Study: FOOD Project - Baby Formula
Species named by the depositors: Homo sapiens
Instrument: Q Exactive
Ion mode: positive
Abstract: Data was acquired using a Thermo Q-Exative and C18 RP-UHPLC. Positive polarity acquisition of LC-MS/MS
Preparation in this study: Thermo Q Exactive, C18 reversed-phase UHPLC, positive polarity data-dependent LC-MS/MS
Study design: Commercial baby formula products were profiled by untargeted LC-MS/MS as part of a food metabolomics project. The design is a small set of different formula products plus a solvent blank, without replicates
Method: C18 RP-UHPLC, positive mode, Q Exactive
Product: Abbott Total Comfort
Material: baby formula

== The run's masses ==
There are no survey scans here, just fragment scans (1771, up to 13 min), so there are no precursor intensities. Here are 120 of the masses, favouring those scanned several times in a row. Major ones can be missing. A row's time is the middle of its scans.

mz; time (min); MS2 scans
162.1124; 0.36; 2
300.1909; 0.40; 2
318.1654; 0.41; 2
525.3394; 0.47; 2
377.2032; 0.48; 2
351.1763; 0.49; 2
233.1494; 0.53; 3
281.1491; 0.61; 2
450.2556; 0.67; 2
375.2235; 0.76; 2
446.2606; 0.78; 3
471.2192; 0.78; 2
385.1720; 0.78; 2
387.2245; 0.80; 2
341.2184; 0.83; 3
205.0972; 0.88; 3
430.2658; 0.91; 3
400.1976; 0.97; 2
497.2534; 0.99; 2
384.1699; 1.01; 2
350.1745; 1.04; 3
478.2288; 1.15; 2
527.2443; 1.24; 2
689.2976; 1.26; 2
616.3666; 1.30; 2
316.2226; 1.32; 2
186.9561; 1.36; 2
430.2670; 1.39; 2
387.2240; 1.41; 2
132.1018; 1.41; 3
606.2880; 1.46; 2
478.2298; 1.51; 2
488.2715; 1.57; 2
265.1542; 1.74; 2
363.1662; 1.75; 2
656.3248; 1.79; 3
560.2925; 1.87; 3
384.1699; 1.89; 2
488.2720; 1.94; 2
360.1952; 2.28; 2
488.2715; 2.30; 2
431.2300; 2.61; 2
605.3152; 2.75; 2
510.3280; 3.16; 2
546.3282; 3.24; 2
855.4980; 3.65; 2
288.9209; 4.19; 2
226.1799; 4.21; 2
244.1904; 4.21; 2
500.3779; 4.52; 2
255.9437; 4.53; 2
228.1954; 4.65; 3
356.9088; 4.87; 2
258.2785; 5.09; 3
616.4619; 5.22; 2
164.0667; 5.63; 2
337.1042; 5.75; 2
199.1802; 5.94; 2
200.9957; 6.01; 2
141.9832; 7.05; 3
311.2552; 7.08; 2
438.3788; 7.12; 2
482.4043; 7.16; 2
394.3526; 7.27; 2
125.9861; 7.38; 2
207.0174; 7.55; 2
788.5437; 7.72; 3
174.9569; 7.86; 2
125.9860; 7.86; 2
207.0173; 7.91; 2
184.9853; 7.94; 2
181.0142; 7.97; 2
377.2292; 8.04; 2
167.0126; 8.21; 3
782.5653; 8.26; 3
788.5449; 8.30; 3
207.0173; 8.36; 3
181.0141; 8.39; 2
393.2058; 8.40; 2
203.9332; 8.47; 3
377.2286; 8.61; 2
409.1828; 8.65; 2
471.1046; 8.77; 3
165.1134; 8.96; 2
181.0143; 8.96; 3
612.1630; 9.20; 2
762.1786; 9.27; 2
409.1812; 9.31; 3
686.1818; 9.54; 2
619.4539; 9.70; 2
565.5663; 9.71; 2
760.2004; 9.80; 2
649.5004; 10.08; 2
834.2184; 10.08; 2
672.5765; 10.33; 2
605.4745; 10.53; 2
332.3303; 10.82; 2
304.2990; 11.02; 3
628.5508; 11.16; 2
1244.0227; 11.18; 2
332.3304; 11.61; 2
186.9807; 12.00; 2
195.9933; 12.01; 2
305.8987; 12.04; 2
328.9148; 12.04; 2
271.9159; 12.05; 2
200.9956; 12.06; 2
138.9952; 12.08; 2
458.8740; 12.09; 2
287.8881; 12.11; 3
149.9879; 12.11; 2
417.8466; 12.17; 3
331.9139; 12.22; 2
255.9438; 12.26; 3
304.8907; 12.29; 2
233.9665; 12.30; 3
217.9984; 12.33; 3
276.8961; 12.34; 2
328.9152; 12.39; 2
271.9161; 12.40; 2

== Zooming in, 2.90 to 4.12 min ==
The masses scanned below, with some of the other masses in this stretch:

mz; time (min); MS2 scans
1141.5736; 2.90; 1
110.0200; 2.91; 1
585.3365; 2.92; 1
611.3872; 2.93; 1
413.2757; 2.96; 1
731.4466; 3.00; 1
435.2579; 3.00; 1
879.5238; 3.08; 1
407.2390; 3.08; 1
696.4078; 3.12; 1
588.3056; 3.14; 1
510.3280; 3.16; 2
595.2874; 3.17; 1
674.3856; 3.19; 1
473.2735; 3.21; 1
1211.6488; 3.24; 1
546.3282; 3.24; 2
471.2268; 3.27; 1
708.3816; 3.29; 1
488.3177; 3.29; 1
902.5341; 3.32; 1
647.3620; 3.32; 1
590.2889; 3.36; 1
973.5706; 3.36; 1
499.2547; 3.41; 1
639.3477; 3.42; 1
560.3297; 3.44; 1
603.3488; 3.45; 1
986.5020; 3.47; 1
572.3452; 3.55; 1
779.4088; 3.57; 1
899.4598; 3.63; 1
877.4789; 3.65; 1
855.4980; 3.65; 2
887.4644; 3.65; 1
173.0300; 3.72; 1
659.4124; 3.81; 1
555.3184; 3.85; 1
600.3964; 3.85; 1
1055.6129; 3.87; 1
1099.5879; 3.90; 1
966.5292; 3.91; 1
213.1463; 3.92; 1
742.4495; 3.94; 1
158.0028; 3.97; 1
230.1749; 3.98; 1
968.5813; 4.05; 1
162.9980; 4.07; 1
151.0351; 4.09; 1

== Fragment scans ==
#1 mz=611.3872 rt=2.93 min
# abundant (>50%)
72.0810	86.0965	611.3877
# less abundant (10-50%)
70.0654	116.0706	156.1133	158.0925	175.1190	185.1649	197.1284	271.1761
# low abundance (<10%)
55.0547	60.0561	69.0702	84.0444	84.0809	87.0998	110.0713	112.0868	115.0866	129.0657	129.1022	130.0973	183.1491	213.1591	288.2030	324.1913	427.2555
Likely formula C28H50N8O7 ([M+H]+, ion C28H51N8O7+). Likely class: Polypeptides.
Ranked candidates for C28H50N8O7 [M+H]+:
  CCC(C)C(NC(=O)C1CCC(=O)N1)C(=O)NC(C(=O)NC(C(=O)NC(CCCNC(=N)N)C(=O)O)C(C)CC)C(C)C (in silico): 9%
  CCC(C)C(NC(=O)C1CCC(=O)N1)C(=O)NC(C(=O)NC(CC(C)C)C(=O)NC(CCCNC(=N)N)C(=O)O)C(C)C (in silico): 5%
  other: 86%
Peak formulas, by exact mass:
  611.3877 = C28H51N8O7+ precursor
  271.1761 = C12H23N4O3+
  197.1284 = C10H17N2O2+
  185.1649 = C10H21N2O+
  175.1190 = C6H15N4O2+
  158.0925 = C6H12N3O2+
  156.1133 = C7H14N3O+
  129.0657 = C5H9N2O2+
  116.0706 = C5H10NO2+
  115.0866 = C5H11N2O+
  112.0868 = C5H10N3+
  86.0965 = C5H12N+
  72.0810 = C4H10N+
  70.0654 = C4H8N+
  69.0702 = C5H9+
  55.0547 = C4H7+

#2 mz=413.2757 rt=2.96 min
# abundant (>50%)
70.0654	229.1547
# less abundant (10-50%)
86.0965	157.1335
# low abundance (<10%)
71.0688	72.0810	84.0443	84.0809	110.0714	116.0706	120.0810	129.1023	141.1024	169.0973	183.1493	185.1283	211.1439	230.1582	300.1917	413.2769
Likely formula C20H36N4O5 ([M+H]+, ion C20H37N4O5+). Likely class: Polypeptides.
Peak formulas, by exact mass:
  413.2769 = C20H37N4O5+ precursor
  229.1547 = C11H21N2O3+
  185.1283 = C9H17N2O2+
  183.1493 = C10H19N2O+
  169.0973 = C8H13N2O2+
  157.1335 = C8H17N2O+
  129.1023 = C6H13N2O+
  116.0706 = C5H10NO2+
  110.0714 = C5H8N3+
  86.0965 = C5H12N+
  84.0809 = C5H10N+
  72.0810 = C4H10N+
  70.0654 = C4H8N+

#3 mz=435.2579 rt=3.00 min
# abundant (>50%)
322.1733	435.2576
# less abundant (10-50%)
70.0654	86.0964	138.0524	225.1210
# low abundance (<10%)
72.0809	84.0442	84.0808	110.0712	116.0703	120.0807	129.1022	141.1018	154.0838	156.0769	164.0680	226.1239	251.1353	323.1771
Appears at about the same time as scan 2, and the two masses fit one molecule, C20H36N4O5, as [M+H]+ there and [M+Na]+ here. That would make the ion C20H36N4NaO5+.
Peak formulas, by exact mass:
  435.2576 = C20H36N4NaO5+ precursor
  322.1733 = C14H25N3NaO4+
  251.1353 = C8H19N4O5+
  225.1210 = C9H18N2NaO3+
  138.0524 = C5H9NNaO2+
  129.1022 = C6H13N2O+
  120.0807 = C8H10N+
  86.0964 = C5H12N+
  84.0808 = C5H10N+
  72.0809 = C4H10N+
  70.0654 = C4H8N+

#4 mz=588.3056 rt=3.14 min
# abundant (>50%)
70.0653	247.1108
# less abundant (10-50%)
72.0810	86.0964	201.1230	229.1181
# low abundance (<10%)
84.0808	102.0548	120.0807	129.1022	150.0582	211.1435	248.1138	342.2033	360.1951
Likely formula C26H45N5O8S ([M+H]+, ion C26H46N5O8S+). Likely class: Polypeptides.
Ranked candidates for C26H45N5O8S [M+H]+:
  CSCCC(NC(=O)C1CCCN1C(=O)C(CC(C)C)NC(=O)C(CCC(=O)O)NC(=O)C(N)C(C)C)C(=O)O (in silico): 7%
  CCC(C)C(NC(=O)C(CCC(=O)O)NC(=O)C(N)C(C)C)C(=O)N1CCCC1C(=O)NC(CCSC)C(=O)O (in silico): 3%
  other: 90%
Peak formulas, by exact mass:
  229.1181 = C10H17N2O4+
  201.1230 = C9H17N2O3+
  86.0964 = C5H12N+
  72.0810 = C4H10N+
  70.0653 = C4H8N+

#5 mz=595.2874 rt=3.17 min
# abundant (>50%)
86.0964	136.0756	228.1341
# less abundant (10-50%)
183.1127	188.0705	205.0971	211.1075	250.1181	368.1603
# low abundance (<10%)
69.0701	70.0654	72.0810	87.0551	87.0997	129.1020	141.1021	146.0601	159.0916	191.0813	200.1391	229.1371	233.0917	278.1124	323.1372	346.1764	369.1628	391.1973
Likely formula C30H38N6O7 ([M+H]+, ion C30H39N6O7+). Likely class: Polypeptides.
Ranked candidates for C30H38N6O7 [M+H]+:
  CCC(C)C(N)C(=O)NC(CC(N)=O)C(=O)NC(Cc1ccc(O)cc1)C(=O)NC(Cc1c[nH]c2ccccc12)C(=O)O (in silico): 20%
  other: 80%
Peak formulas, by exact mass:
  391.1973 = C19H27N4O5+
  368.1603 = C20H22N3O4+
  250.1181 = C12H16N3O3+
  233.0917 = C12H13N2O3+
  228.1341 = C10H18N3O3+
  211.1075 = C10H15N2O3+
  205.0971 = C11H13N2O2+
  200.1391 = C9H18N3O2+
  188.0705 = C11H10NO2+
  183.1127 = C9H15N2O2+
  159.0916 = C10H11N2+
  136.0756 = C8H10NO+
  86.0964 = C5H12N+
  70.0654 = C4H8N+
  69.0701 = C5H9+

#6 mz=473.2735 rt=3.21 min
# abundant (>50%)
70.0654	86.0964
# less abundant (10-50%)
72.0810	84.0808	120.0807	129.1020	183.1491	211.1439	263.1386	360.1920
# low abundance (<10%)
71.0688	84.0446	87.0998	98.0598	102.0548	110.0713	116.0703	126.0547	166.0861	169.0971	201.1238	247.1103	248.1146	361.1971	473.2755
Likely formula C25H36N4O5 ([M+H]+, ion C25H37N4O5+). Likely class: Polypeptides.
Ranked candidates for C25H36N4O5 [M+H]+:
  CCC(C)C(N)C(=O)N1CCCC1C(=O)N1CCCC1C(=O)NC(Cc1ccccc1)C(=O)O (in silico): 12%
  CC(C)CC(N)C(=O)N1CCCC1C(=O)N1CCCC1C(=O)NC(Cc1ccccc1)C(=O)O (in silico): 6%
  other: 82%
Peak formulas, by exact mass:
  473.2755 = C25H37N4O5+ precursor
  360.1920 = C19H26N3O4+
  263.1386 = C14H19N2O3+
  211.1439 = C11H19N2O2+
  183.1491 = C10H19N2O+
  166.0861 = C9H12NO2+
  129.1020 = C6H13N2O+
  126.0547 = C6H8NO2+
  120.0807 = C8H10N+
  110.0713 = C5H8N3+
  98.0598 = C5H8NO+
  86.0964 = C5H12N+
  84.0808 = C5H10N+
  72.0810 = C4H10N+
  70.0654 = C4H8N+

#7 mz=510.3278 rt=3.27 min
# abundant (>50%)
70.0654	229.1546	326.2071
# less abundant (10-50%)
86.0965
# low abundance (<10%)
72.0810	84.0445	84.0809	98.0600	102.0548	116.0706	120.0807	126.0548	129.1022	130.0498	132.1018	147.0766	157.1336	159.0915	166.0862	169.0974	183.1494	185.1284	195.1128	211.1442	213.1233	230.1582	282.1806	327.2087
Likely formula C25H43N5O6 ([M+H]+, ion C25H44N5O6+). Likely class: Polypeptides.
Peak formulas, by exact mass:
  326.2071 = C16H28N3O4+
  229.1546 = C11H21N2O3+
  211.1442 = C11H19N2O2+
  185.1284 = C9H17N2O2+
  183.1494 = C10H19N2O+
  159.0915 = C10H11N2+
  157.1336 = C8H17N2O+
  129.1022 = C6H13N2O+
  126.0548 = C6H8NO2+
  120.0807 = C8H10N+
  116.0706 = C5H10NO2+
  98.0600 = C5H8NO+
  86.0965 = C5H12N+
  84.0809 = C5H10N+
  72.0810 = C4H10N+
  70.0654 = C4H8N+

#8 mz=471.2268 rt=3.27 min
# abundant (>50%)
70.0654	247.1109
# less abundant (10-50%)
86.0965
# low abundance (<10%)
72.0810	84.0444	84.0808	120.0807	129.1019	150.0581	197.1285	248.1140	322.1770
The ion is C21H35N4O6S+. Likely class: Polypeptides.
Peak formulas, by exact mass:
  197.1285 = C10H17N2O2+
  129.1019 = C6H13N2O+
  120.0807 = C8H10N+
  86.0965 = C5H12N+
  72.0810 = C4H10N+
  70.0654 = C4H8N+

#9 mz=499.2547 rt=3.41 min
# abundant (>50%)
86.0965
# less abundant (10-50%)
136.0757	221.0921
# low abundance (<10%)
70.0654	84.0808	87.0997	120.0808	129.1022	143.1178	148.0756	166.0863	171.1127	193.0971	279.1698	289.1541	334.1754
Likely formula C26H34N4O6 ([M+H]+, ion C26H35N4O6+).
Ranked candidates for C26H34N4O6 [M+H]+:
  CC(C)CC(NC(=O)CNC(=O)C(N)Cc1ccc(O)cc1)C(=O)NC(Cc1ccccc1)C(=O)O: 18%
  CCC(C)C(NC(=O)CNC(=O)C(N)Cc1ccc(O)cc1)C(=O)NC(Cc1ccccc1)C(=O)O (in silico): 3%
  other: 79%
Peak formulas, by exact mass:
  334.1754 = C17H24N3O4+
  279.1698 = C15H23N2O3+
  221.0921 = C11H13N2O3+
  193.0971 = C10H13N2O2+
  166.0863 = C9H12NO2+
  143.1178 = C7H15N2O+
  136.0757 = C8H10NO+
  120.0808 = C8H10N+
  86.0965 = C5H12N+
  70.0654 = C4H8N+

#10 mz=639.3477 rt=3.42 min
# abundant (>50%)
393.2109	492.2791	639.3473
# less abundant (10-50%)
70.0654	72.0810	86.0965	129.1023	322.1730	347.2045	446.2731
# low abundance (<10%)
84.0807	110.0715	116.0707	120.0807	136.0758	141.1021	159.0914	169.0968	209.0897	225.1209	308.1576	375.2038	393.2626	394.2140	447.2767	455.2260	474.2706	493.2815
Likely formula C31H48N6O7 ([M+Na]+, ion C31H48N6NaO7+). Likely class: Polypeptides.
Peak formulas, by exact mass:
  639.3473 = C31H48N6NaO7+ precursor
  492.2791 = C22H39N5NaO6+
  446.2731 = C21H37N5NaO4+
  209.0897 = C8H14N2NaO3+
  136.0758 = C8H10NO+
  129.1023 = C6H13N2O+
  120.0807 = C8H10N+
  86.0965 = C5H12N+
  84.0807 = C5H10N+
  72.0810 = C4H10N+
  70.0654 = C4H8N+

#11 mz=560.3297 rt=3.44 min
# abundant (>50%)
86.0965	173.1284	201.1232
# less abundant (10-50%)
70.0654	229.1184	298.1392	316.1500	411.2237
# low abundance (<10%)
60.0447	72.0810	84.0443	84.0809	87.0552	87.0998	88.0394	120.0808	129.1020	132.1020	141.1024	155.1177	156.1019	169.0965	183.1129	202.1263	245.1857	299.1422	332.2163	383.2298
Likely formula C25H45N5O9 ([M+H]+, ion C25H46N5O9+). Likely class: Carboxylic acids and derivatives.
Peak formulas, by exact mass:
  411.2237 = C19H31N4O6+
  316.1500 = C13H22N3O6+
  298.1392 = C13H20N3O5+
  245.1857 = C12H25N2O3+
  229.1184 = C10H17N2O4+
  201.1232 = C9H17N2O3+
  183.1129 = C9H15N2O2+
  173.1284 = C8H17N2O2+
  141.1024 = C7H13N2O+
  132.1020 = C6H14NO2+
  129.1020 = C6H13N2O+
  86.0965 = C5H12N+
  72.0810 = C4H10N+
  70.0654 = C4H8N+

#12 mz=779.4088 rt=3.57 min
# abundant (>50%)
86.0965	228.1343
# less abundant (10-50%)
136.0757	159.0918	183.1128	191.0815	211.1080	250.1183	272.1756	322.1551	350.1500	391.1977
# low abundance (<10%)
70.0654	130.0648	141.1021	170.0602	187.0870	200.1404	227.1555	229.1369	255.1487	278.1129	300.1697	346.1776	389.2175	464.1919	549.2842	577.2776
Likely formula C39H54N8O9 ([M+H]+, ion C39H55N8O9+). Likely class: Polypeptides.
Peak formulas, by exact mass:
  350.1500 = C20H20N3O3+
  322.1551 = C19H20N3O2+
  300.1697 = C17H22N3O2+
  278.1129 = C13H16N3O4+
  272.1756 = C16H22N3O+
  255.1487 = C16H19N2O+
  250.1183 = C12H16N3O3+
  228.1343 = C10H18N3O3+
  211.1080 = C10H15N2O3+
  191.0815 = C10H11N2O2+
  183.1128 = C9H15N2O2+
  170.0602 = C11H8NO+
  159.0918 = C10H11N2+
  141.1021 = C7H13N2O+
  136.0757 = C8H10NO+
  130.0648 = C9H8N+
  86.0965 = C5H12N+
  70.0654 = C4H8N+

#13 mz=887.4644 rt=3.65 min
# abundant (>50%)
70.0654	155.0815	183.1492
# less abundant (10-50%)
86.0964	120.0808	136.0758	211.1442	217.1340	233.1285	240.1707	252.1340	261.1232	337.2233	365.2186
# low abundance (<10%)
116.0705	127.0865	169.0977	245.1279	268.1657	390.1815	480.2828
Likely formula C46H62N8O10 ([M+H]+, ion C46H63N8O10+). Likely class: Carboxylic acids and derivatives.
Ranked candidates for C46H62N8O10 [M+H]+:
  CCC(C)C(NC(=O)C1CCCN1C(=O)CNC(=O)C1CCCN1C(=O)C(Cc1ccccc1)NC(=O)C1CCCN1C(=O)C(N)Cc1ccc(O)cc1)C(=O)N1CCCC1C(=O)O: 49%
  CC(C)CC(NC(=O)C1CCCN1C(=O)CNC(=O)C1CCCN1C(=O)C(Cc1ccccc1)NC(=O)C1CCCN1C(=O)C(N)Cc1ccc(O)cc1)C(=O)N1CCCC1C(=O)O (in silico): 4%
  other: 47%
Peak formulas, by exact mass:
  480.2828 = C23H38N5O6+
  268.1657 = C13H22N3O3+
  261.1232 = C14H17N2O3+
  252.1340 = C12H18N3O3+
  245.1279 = C14H17N2O2+
  240.1707 = C12H22N3O2+
  233.1285 = C13H17N2O2+
  217.1340 = C13H17N2O+
  211.1442 = C11H19N2O2+
  183.1492 = C10H19N2O+
  155.0815 = C7H11N2O2+
  136.0758 = C8H10NO+
  127.0865 = C6H11N2O+
  120.0808 = C8H10N+
  116.0705 = C5H10NO2+
  86.0964 = C5H12N+
  70.0654 = C4H8N+

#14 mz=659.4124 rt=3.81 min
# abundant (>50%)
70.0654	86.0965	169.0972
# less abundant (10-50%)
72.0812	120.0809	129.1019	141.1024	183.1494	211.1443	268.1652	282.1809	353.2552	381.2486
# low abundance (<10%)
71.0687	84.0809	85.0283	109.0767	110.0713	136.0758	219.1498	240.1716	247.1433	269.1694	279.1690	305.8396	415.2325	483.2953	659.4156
Likely formula C34H54N6O7 ([M+H]+, ion C34H55N6O7+). Likely class: Polypeptides.
Peak formulas, by exact mass:
  659.4156 = C34H55N6O7+ precursor
  415.2325 = C22H31N4O4+
  381.2486 = C19H33N4O4+
  353.2552 = C18H33N4O3+
  282.1809 = C14H24N3O3+
  268.1652 = C13H22N3O3+
  211.1443 = C11H19N2O2+
  183.1494 = C10H19N2O+
  169.0972 = C8H13N2O2+
  141.1024 = C7H13N2O+
  129.1019 = C6H13N2O+
  120.0809 = C8H10N+
  86.0965 = C5H12N+
  85.0283 = C4H5O2+
  84.0809 = C5H10N+
  72.0812 = C4H10N+
  70.0654 = C4H8N+

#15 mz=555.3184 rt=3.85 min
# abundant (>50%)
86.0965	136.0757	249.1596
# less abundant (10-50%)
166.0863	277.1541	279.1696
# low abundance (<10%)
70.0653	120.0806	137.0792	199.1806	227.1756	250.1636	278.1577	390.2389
Likely formula C30H42N4O6 ([M+H]+, ion C30H43N4O6+). Likely class: Polypeptides.
Peak formulas, by exact mass:
  390.2389 = C21H32N3O4+
  279.1696 = C15H23N2O3+
  277.1541 = C15H21N2O3+
  249.1596 = C14H21N2O2+
  199.1806 = C11H23N2O+
  166.0863 = C9H12NO2+
  136.0757 = C8H10NO+
  120.0806 = C8H10N+
  86.0965 = C5H12N+
  70.0653 = C4H8N+

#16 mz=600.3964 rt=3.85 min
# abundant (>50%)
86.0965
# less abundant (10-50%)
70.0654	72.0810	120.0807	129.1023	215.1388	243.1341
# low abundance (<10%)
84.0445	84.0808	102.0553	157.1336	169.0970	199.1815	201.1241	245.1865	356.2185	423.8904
Likely formula C29H53N5O8 ([M+H]+, ion C29H54N5O8+).
Peak formulas, by exact mass:
  356.2185 = C17H30N3O5+
  245.1865 = C12H25N2O3+
  243.1341 = C11H19N2O4+
  215.1388 = C10H19N2O3+
  129.1023 = C6H13N2O+
  120.0807 = C8H10N+
  86.0965 = C5H12N+
  84.0808 = C5H10N+
  72.0810 = C4H10N+
  70.0654 = C4H8N+

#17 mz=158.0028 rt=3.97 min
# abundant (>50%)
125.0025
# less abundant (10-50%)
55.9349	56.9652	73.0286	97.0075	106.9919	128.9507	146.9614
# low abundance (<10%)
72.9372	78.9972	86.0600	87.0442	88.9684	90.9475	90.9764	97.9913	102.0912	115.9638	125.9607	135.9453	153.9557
Not annotated.

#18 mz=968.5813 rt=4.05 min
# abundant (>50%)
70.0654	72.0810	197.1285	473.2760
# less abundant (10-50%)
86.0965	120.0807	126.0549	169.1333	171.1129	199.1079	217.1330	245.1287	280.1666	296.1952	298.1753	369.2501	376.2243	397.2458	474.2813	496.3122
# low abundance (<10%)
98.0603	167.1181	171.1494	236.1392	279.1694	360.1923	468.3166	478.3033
[M+H]+ of C49H77N9O11; a weak lead is CC(C)CC(NC(=O)C(Cc1ccccc1)NC(=O)C1CCCN1C(=O)C1CCCN1C(=O)C(NC(=O)C(NC(=O)C(NC(=O)C1CCCN1C(=O)C(N)C(C)O)C(C)C)C(C)C)C(C)C)C(=O)O or something close to it. Likely class: Polypeptides.
Ranked candidates for C49H77N9O11 [M+H]+:
  CC(C)CC(NC(=O)C(Cc1ccccc1)NC(=O)C1CCCN1C(=O)C1CCCN1C(=O)C(NC(=O)C(NC(=O)C(NC(=O)C1CCCN1C(=O)C(N)C(C)O)C(C)C)C(C)C)C(C)C)C(=O)O: 29%
  other: 71%
Peak formulas, by exact mass:
  298.1753 = C14H24N3O4+
  296.1952 = C11H22N9O+
  279.1694 = C15H23N2O3+
  245.1287 = C14H17N2O2+
  236.1392 = C12H18N3O2+
  217.1330 = C13H17N2O+
  199.1079 = C9H15N2O3+
  197.1285 = C10H17N2O2+
  171.1494 = C9H19N2O+
  171.1129 = C8H15N2O2+
  169.1333 = C9H17N2O+
  126.0549 = C6H8NO2+
  120.0807 = C8H10N+
  98.0603 = C5H8NO+
  86.0965 = C5H12N+
  72.0810 = C4H10N+
  70.0654 = C4H8N+

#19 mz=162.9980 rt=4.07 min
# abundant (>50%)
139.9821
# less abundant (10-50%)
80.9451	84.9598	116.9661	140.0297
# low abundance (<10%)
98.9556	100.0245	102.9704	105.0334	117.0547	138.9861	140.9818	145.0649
Reads as inorganic or metal-containing ion.

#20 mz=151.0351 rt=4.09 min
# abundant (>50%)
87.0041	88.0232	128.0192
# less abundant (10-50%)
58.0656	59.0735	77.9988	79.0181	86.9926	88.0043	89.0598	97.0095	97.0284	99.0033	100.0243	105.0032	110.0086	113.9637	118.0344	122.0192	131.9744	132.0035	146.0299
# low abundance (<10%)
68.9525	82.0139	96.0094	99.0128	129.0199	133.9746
Likely magnesium adduct ion: MgC5H7N2O2+.

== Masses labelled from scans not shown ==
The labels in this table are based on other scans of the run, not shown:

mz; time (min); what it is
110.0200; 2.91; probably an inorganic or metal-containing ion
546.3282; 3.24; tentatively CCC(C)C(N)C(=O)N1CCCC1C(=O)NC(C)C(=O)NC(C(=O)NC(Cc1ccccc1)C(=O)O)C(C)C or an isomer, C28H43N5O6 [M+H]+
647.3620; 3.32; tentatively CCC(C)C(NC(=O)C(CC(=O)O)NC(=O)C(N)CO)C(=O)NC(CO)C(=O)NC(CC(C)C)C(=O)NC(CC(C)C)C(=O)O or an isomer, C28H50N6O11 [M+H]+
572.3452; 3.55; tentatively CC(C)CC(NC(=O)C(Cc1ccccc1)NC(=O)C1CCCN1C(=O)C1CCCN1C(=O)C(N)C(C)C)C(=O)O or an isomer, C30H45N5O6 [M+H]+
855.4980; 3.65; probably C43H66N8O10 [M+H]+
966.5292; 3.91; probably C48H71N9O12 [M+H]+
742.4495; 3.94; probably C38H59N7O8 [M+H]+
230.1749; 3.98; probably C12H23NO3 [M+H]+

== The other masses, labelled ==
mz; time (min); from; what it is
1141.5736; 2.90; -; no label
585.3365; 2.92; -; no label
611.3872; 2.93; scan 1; probably C28H50N8O7 [M+H]+
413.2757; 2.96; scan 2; probably C20H36N4O5 [M+H]+
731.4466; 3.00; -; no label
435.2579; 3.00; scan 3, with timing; probably [M+Na]+ of the molecule that gives 413.2757 (C20H36N4O5)
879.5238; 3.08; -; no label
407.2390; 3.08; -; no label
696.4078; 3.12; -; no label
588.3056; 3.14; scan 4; probably C26H45N5O8S [M+H]+
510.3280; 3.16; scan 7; probably C25H43N5O6 [M+H]+
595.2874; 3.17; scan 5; probably C30H38N6O7 [M+H]+
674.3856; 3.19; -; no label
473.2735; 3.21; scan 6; probably C25H36N4O5 [M+H]+
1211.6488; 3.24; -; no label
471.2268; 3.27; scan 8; C21H35N4O6S+
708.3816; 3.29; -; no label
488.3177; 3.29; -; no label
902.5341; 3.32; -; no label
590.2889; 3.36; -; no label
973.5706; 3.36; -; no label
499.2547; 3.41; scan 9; probably C26H34N4O6 [M+H]+
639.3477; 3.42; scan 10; probably C31H48N6O7 [M+Na]+
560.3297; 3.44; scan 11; probably C25H45N5O9 [M+H]+
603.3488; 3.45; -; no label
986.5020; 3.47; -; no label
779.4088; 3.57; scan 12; probably C39H54N8O9 [M+H]+
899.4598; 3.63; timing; probably [M+2Na-H]+ of the molecule that gives 855.4980 (C43H66N8O10)
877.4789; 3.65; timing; probably [M+Na]+ of the molecule that gives 855.4980 (C43H66N8O10)
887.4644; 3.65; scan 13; probably C46H62N8O10 [M+H]+
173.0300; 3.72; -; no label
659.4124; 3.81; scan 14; probably C34H54N6O7 [M+H]+
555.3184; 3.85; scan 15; probably C30H42N4O6 [M+H]+
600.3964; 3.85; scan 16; probably C29H53N5O8 [M+H]+
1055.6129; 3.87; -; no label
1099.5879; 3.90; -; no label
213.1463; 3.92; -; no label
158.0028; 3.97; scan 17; no label
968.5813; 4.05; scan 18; tentatively CC(C)CC(NC(=O)C(Cc1ccccc1)NC(=O)C1CCCN1C(=O)C1CCCN1C(=O)C(NC(=O)C(NC(=O)C(NC(=O)C1CCCN1C(=O)C(N)C(C)O)C(C)C)C(C)C)C(C)C)C(=O)O or an isomer, C49H77N9O11 [M+H]+
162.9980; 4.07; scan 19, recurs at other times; probably an inorganic or metal-containing ion (perhaps background, or a peak's tail)
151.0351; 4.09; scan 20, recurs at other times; probably a magnesium adduct ion (perhaps background, or a peak's tail)

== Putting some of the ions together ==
- At 2.96 min, 2 masses probably come from one molecule, C20H36N4O5: 413.2757 [M+H]+ and 435.2579 [M+Na]+.
- At 3.65 min, 3 masses probably come from one molecule, C43H66N8O10: 855.4980 [M+H]+, 877.4789 [M+Na]+ and 899.4598 [M+2Na-H]+.